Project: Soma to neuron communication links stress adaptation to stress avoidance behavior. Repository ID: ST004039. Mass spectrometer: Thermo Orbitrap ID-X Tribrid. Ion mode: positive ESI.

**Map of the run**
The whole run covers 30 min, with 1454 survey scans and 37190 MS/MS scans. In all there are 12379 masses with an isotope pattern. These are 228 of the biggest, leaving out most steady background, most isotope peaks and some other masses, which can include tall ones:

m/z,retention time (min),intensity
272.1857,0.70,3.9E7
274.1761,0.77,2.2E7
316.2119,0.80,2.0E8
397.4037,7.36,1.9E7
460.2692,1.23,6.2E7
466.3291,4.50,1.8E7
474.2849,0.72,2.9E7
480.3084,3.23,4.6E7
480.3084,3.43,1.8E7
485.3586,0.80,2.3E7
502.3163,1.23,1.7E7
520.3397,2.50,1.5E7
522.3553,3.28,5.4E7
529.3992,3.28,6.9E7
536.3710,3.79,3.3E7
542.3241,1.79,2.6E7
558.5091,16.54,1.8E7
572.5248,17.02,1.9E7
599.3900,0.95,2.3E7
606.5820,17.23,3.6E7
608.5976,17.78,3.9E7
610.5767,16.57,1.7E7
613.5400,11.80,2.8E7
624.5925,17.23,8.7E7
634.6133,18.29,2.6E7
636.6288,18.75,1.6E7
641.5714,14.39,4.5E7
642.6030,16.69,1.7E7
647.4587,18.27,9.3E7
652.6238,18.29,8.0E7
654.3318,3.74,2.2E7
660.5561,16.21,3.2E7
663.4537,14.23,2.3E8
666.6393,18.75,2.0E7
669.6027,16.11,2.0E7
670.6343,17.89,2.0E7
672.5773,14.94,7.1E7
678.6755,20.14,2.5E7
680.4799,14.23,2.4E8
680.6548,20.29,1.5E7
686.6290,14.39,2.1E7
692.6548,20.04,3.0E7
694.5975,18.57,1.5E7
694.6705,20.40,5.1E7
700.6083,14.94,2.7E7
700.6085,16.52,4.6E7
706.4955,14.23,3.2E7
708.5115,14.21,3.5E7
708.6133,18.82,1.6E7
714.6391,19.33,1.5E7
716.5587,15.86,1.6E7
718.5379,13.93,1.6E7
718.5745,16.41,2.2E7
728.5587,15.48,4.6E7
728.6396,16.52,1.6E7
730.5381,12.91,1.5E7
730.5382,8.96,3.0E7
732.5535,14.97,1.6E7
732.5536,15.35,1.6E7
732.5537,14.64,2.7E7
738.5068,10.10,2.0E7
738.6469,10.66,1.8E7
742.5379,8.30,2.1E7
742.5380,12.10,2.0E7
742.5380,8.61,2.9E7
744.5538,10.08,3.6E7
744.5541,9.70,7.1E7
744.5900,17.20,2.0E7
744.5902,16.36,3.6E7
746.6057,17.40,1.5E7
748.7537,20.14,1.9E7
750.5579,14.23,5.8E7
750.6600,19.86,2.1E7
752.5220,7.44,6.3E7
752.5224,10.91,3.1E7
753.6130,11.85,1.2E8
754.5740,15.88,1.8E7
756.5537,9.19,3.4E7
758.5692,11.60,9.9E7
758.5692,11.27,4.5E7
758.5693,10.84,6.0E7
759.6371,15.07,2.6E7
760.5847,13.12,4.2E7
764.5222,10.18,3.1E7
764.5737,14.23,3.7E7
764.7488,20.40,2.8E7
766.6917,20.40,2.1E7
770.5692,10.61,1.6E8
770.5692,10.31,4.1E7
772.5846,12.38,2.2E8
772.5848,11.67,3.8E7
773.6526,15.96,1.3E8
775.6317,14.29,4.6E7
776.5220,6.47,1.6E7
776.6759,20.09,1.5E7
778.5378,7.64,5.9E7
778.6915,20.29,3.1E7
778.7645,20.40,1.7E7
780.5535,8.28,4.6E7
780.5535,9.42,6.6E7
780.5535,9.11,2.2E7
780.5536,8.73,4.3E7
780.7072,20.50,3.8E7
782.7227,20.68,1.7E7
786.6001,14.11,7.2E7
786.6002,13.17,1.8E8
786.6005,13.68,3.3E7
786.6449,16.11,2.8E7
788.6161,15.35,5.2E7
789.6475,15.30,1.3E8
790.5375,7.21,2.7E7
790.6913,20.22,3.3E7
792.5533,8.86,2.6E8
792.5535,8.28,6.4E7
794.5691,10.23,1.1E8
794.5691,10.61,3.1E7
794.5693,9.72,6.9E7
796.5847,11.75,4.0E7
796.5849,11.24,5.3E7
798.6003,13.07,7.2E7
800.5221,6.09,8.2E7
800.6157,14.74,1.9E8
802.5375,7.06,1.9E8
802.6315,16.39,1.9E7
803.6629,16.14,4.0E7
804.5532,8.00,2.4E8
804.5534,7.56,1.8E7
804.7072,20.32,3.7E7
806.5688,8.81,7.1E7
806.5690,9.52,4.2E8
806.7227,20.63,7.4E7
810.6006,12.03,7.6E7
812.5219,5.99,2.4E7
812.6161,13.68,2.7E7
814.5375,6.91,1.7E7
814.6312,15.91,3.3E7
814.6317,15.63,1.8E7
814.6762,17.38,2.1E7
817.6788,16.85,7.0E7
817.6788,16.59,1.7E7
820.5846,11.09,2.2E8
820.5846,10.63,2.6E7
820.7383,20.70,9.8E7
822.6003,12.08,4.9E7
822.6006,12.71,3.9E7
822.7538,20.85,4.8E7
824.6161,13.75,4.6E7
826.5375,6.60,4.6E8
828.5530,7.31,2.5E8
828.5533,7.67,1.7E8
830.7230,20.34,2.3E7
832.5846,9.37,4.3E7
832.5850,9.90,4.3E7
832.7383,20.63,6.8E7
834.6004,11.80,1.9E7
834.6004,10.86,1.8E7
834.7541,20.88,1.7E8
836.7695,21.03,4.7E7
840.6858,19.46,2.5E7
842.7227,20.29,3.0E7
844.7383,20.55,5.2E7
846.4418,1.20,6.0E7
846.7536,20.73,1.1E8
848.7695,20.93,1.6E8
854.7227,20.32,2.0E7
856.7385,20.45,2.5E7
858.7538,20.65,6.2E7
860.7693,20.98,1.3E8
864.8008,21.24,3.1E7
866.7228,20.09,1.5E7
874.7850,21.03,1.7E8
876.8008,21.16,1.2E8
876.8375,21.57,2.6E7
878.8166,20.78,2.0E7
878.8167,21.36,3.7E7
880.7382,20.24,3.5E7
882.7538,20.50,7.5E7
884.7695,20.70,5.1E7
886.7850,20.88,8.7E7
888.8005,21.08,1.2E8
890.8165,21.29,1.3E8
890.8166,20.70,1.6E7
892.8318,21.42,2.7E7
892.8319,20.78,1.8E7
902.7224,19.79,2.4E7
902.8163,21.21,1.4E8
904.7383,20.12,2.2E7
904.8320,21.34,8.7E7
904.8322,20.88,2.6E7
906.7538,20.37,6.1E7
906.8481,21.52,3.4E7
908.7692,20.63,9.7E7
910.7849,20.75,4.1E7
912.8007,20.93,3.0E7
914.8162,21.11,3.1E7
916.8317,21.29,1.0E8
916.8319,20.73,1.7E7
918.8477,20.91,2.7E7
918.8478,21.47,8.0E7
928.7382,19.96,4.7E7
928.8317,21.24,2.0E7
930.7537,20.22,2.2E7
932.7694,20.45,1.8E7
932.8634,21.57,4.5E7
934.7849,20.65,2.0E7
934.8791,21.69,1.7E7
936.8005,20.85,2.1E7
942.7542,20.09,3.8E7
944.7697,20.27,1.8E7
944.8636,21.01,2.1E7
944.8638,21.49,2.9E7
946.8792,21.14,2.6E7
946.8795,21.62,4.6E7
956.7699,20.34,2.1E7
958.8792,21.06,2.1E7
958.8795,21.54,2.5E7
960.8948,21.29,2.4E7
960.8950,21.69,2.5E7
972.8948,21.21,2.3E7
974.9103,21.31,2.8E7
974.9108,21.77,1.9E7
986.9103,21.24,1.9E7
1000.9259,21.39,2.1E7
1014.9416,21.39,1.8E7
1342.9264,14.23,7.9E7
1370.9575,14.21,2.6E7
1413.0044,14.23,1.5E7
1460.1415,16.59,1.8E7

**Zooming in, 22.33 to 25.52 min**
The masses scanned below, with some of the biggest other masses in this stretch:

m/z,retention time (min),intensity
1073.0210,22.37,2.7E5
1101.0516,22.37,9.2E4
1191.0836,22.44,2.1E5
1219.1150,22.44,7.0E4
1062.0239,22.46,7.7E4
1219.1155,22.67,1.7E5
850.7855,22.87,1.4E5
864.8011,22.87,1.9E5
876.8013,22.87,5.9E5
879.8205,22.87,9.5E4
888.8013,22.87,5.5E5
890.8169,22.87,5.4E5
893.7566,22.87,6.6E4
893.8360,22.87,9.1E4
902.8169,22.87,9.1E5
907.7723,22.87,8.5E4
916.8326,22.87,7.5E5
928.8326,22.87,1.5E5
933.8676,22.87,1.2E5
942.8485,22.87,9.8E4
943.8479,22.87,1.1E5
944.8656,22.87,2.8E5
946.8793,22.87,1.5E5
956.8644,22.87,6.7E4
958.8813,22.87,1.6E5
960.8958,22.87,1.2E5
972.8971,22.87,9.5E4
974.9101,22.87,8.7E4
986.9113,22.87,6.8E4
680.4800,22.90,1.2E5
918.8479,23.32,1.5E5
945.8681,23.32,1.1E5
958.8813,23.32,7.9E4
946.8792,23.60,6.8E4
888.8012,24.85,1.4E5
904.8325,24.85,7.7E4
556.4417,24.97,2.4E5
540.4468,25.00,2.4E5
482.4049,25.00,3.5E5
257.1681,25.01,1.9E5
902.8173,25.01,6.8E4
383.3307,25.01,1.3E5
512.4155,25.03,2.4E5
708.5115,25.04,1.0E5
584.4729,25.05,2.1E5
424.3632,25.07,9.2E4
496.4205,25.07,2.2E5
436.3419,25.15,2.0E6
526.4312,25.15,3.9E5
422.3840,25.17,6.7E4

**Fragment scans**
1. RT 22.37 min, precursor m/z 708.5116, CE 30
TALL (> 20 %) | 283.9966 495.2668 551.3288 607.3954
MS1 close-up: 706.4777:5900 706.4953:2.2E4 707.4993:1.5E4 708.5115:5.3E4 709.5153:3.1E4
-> Tentative composition C49H67NNaO+. This scan alone may not settle the call.

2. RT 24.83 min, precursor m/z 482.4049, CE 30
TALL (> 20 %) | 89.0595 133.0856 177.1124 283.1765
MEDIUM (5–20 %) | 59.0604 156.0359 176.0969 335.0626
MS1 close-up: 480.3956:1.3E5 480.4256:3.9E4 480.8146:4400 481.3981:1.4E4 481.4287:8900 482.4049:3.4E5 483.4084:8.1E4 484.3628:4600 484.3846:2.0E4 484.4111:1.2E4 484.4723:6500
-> C25H56NO7+; most likely C25H52O7 as [M+NH4]+. No structure assigned. Estimated probability 0.92. Likely class: Organooxygen compounds.
Chance of each structure for C25H52O7 [M+NH4]+: CCCCCCCCCCCCCOCCOCCOCCOCCOCCOCCO, p=0.28; CCCCCCCCCCCC(C)OCCOCCOCCOCCOCCOCCO (in silico), p=0.06; other, p=0.66

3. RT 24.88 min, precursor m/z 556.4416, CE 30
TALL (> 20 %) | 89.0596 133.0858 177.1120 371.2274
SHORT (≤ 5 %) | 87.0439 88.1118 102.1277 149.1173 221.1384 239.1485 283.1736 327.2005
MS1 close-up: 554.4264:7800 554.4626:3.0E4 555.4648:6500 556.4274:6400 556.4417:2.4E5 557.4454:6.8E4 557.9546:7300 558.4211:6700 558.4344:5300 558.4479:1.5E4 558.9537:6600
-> Likely Octaethylene glycol monododecyl ether, CCCCCCCCCCCCOCCOCCOCCOCCOCCOCCOCCOCCO or a close isomer (C28H58O9, [M+NH4]+). Estimated probability 0.74.
Fragment ions: 87.0439 = C4H7O2+; 89.0596 = C4H9O2+; 133.0858 = C6H13O3+; 177.1120 = C8H17O4+; 221.1384 = C10H21O5+; 371.2274 = C16H35O9+

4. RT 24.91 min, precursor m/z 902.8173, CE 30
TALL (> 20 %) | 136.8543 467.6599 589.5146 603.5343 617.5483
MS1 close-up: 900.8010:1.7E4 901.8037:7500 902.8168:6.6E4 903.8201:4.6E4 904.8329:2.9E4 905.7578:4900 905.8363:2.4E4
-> Lipid: TG 54:3 (C57H104O6, [M+NH4]+). Only the total of carbons and double bonds is known.
Fragment ions: 603.5343 = C39H71O4+; 617.5483 = C40H73O4+

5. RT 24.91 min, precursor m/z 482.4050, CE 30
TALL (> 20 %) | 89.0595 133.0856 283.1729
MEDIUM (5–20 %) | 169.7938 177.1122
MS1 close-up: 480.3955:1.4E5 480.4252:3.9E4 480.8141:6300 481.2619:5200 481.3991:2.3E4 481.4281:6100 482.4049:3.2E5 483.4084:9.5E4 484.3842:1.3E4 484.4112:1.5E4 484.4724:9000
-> [M+NH4]+ of C25H52O7; a weak lead is CCCCCCCCCCCCCOCCOCCOCCOCCOCCOCCO or something close to it. Estimated probability 0.52. Likely class: Organooxygen compounds.
Chance of each structure for C25H52O7 [M+NH4]+: CCCCCCCCCCCCCOCCOCCOCCOCCOCCOCCO, p=0.32; other, p=0.68

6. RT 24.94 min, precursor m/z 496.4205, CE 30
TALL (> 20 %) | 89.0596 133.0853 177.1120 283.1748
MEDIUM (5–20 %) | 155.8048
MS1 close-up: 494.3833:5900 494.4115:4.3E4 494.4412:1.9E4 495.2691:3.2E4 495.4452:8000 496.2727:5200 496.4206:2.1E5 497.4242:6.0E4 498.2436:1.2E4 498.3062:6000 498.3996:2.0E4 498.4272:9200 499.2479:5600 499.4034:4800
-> C26H58NO7+; most likely C26H54O7 as [M+NH4]+. No structure assigned. Estimated probability 0.91. Likely class: Organooxygen compounds.
Fragment ions: 283.1748 = C12H27O7+

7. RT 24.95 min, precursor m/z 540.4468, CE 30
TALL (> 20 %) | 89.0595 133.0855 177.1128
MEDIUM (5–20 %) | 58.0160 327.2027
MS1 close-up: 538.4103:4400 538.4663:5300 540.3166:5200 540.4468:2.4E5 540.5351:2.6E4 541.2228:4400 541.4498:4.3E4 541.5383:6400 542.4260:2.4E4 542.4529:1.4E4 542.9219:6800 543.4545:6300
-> [M+NH4]+ of C28H58O8; a weak lead is CCCCCCCCCCCCCCOCCOCCOCCOCCOCCOCCOCCO or something close to it. Estimated probability 0.60.

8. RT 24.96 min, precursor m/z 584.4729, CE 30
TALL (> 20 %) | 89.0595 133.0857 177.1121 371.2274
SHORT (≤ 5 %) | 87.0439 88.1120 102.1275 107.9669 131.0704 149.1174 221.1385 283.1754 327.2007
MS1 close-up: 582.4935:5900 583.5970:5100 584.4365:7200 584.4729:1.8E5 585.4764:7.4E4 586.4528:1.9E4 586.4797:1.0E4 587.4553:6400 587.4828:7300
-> [M+NH4]+ of C30H62O9; a weak lead is CCCCCCCCCCCCCCOCCOCCOCCOCCOCCOCCOCCOCCO or something close to it. Estimated probability 0.60. Likely class: Organooxygen compounds.
Fragment ions: 87.0439 = C4H7O2+; 89.0595 = C4H9O2+; 133.0857 = C6H13O3+; 177.1121 = C8H17O4+; 327.2007 = C14H31O8+; 371.2274 = C16H35O9+

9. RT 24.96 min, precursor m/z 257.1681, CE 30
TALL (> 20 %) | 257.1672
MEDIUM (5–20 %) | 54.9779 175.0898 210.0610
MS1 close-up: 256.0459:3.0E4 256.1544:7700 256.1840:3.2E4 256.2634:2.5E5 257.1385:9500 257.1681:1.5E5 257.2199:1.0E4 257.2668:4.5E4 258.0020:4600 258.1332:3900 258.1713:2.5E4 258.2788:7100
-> Tentative composition C13H25N2OS+. This scan alone may not settle the call.

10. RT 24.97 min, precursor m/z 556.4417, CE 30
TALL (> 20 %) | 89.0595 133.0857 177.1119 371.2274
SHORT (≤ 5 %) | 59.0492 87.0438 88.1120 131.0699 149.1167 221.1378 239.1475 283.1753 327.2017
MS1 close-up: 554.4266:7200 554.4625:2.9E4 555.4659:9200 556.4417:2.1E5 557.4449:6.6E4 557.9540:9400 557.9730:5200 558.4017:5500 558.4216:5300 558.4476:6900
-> [M+NH4]+ of C28H58O9; a weak lead is Octaethylene glycol monododecyl ether, CCCCCCCCCCCCOCCOCCOCCOCCOCCOCCOCCOCCO or something close to it. Estimated probability 0.70. Likely class: Organooxygen compounds.
Fragment ions: 87.0438 = C4H7O2+; 89.0595 = C4H9O2+; 133.0857 = C6H13O3+; 177.1119 = C8H17O4+; 371.2274 = C16H35O9+

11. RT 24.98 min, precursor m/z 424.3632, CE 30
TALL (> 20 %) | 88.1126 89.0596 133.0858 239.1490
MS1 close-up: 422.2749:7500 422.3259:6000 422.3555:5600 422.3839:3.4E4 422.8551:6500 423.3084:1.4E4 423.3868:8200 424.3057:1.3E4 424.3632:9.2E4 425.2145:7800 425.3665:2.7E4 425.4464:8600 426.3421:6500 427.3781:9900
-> Composition C22H50NO6+; not identified further. Estimated probability 0.98.
Fragment ions: 239.1490 = C10H23O6+

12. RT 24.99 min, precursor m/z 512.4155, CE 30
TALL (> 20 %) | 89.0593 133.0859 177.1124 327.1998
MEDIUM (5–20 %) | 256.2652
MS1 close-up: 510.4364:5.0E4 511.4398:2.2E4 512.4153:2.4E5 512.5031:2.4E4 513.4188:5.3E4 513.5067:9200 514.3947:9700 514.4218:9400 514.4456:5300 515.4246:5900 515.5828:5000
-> C26H58NO8+; most likely C26H54O8 as [M+NH4]+. No structure assigned. Estimated probability 0.96. Likely class: Organooxygen compounds.
Fragment ions: 89.0593 = C4H9O2+; 133.0859 = C6H13O3+; 177.1124 = C8H17O4+; 327.1998 = C14H31O8+

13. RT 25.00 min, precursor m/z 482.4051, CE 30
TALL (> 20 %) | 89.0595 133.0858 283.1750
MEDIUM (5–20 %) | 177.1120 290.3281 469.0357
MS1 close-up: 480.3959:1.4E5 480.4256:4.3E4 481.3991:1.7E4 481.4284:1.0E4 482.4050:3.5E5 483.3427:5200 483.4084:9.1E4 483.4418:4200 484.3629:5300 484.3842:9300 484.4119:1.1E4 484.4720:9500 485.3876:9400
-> C25H56NO7+; most likely C25H52O7 as [M+NH4]+. No structure assigned. Estimated probability 0.93. Likely class: Organooxygen compounds.
Fragment ions: 283.1750 = C12H27O7+
Chance of each structure for C25H52O7 [M+NH4]+: CCCCCCCCCCCCCOCCOCCOCCOCCOCCOCCO, p=0.28; CCCCCCCCCCCC(C)OCCOCCOCCOCCOCCOCCO (in silico), p=0.06; other, p=0.66

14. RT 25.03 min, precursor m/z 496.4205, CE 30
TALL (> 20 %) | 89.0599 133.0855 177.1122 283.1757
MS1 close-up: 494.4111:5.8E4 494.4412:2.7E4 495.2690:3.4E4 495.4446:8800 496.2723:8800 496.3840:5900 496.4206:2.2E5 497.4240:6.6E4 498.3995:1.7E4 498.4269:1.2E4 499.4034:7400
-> C26H58NO7+; most likely C26H54O7 as [M+NH4]+. No structure assigned. Estimated probability 0.92. Likely class: Organooxygen compounds.

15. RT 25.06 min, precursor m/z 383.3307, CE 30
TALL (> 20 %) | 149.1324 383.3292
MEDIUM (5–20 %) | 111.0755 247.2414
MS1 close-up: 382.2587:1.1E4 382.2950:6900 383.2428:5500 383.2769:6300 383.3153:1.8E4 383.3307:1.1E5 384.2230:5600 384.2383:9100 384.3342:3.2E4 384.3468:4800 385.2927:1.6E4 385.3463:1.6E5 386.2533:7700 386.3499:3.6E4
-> Composition C27H43O+; not identified further. Estimated probability 0.95.
Fragment ions: 149.1324 = C11H17+; 247.2414 = C18H31+; 383.3292 = C27H43O+ precursor

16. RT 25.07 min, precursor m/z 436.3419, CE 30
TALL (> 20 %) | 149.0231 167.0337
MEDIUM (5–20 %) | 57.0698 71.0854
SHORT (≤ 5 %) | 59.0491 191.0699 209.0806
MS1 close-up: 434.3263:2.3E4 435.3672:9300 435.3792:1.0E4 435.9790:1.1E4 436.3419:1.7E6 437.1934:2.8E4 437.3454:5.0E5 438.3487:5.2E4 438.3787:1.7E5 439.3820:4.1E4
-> C26H46NO4+; most likely C26H42O4 as [M+NH4]+. No structure assigned. Estimated probability 0.96. Likely class: Benzene and substituted derivatives.
Fragment ions: 57.0698 = C4H9+; 71.0854 = C5H11+; 149.0231 = C8H5O3+; 167.0337 = C8H7O4+

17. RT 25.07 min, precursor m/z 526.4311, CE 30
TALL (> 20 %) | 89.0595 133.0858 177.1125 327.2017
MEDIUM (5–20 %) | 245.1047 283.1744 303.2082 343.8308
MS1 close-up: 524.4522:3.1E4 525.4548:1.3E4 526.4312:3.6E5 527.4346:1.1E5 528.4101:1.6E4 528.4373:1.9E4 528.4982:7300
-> C27H60NO8+; most likely C27H56O8 as [M+NH4]+. No structure assigned. Estimated probability 0.98.
Fragment ions: 283.1744 = C12H27O7+; 327.2017 = C14H31O8+
Chance of each structure for C27H56O8 [M+NH4]+: CCCCCCCCCCCCCOCCOCCOCCOCCOCCOCCOCCO, p=0.19; CCCCCCCCCCCC(C)OCCOCCOCCOCCOCCOCCOCCO (in silico), p=0.10; other, p=0.71

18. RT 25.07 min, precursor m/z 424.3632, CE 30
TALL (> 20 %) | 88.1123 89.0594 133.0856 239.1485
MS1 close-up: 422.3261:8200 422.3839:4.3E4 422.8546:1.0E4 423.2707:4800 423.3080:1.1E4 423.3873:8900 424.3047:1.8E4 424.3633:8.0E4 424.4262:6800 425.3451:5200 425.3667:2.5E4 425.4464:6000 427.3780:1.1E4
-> Composition C22H50NO6+; not identified further. Estimated probability 0.98. Likely class: Organooxygen compounds.
Fragment ions: 239.1485 = C10H23O6+

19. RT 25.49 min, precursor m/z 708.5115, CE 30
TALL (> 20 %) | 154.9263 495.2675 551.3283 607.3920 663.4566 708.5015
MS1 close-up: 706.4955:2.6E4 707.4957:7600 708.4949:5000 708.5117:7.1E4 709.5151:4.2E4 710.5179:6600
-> Tentative composition C49H67NNaO+. This scan alone may not settle the call.

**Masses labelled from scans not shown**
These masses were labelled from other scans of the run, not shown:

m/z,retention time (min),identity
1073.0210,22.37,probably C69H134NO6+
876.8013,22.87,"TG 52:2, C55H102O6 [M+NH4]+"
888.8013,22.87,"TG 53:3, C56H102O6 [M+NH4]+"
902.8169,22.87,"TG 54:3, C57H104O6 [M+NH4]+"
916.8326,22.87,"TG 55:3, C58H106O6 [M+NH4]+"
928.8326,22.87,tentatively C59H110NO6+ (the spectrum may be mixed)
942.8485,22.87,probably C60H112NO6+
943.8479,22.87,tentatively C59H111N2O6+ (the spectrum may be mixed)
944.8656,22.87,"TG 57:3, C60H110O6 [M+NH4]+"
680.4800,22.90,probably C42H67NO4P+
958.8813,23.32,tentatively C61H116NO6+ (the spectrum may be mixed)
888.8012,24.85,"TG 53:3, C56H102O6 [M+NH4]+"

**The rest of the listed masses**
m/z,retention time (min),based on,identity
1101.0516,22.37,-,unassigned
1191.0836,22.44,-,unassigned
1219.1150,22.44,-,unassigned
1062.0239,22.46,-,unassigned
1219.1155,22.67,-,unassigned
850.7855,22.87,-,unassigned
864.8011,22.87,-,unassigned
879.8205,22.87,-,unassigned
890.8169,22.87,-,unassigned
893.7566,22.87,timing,probably [M+Na]+ of the molecule that gives 888.8013 (TG 53:3)
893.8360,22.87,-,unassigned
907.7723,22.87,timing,probably [M+Na]+ of the molecule that gives 902.8169 (TG 54:3)
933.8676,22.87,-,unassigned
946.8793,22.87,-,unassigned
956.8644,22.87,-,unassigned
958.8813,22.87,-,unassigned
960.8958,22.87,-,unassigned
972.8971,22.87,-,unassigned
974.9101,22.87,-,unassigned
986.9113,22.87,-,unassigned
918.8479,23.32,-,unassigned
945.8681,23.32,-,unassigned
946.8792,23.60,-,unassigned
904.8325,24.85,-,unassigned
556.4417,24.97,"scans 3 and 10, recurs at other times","likely Octaethylene glycol monododecyl ether or an isomer, C28H58O9 [M+NH4]+, usually a lab contaminant (perhaps background, or a peak's tail)"
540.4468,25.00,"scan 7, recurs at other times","tentatively CCCCCCCCCCCCCCOCCOCCOCCOCCOCCOCCOCCO or an isomer, C28H58O8 [M+NH4]+, usually a lab contaminant (perhaps background, or a peak's tail)"
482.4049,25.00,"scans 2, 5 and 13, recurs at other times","tentatively CCCCCCCCCCCCCOCCOCCOCCOCCOCCOCCO or an isomer, C25H52O7 [M+NH4]+, usually a lab contaminant (perhaps background, or a peak's tail)"
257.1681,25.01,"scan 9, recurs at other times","tentatively C13H25N2OS+ (perhaps background, or a peak's tail)"
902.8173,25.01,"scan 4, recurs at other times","TG 54:3, C57H104O6 [M+NH4]+ (perhaps background, or a peak's tail)"
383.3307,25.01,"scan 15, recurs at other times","C27H43O+ (perhaps background, or a peak's tail)"
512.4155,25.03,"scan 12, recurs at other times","probably C26H54O8 [M+NH4]+ (perhaps background, or a peak's tail)"
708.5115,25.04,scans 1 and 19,tentatively C49H67NNaO+
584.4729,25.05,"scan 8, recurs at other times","tentatively CCCCCCCCCCCCCCOCCOCCOCCOCCOCCOCCOCCOCCO or an isomer, C30H62O9 [M+NH4]+, usually a lab contaminant (perhaps background, or a peak's tail)"
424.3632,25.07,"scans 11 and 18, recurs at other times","C22H50NO6+ (perhaps background, or a peak's tail)"
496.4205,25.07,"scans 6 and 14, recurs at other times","probably C26H54O7 [M+NH4]+ (perhaps background, or a peak's tail)"
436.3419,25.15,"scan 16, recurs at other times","probably C26H42O4 [M+NH4]+ (perhaps background, or a peak's tail)"
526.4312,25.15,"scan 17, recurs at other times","probably C27H56O8 [M+NH4]+ (perhaps background, or a peak's tail)"
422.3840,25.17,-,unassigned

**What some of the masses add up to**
- At 22.87 min, 2 masses probably come from one molecule, TG 54:3 (C57H104O6): 902.8169 [M+NH4]+ and 907.7723 [M+Na]+.
- At 22.87 min, 2 masses probably come from one molecule, TG 53:3 (C56H102O6): 888.8013 [M+NH4]+ and 893.7566 [M+Na]+.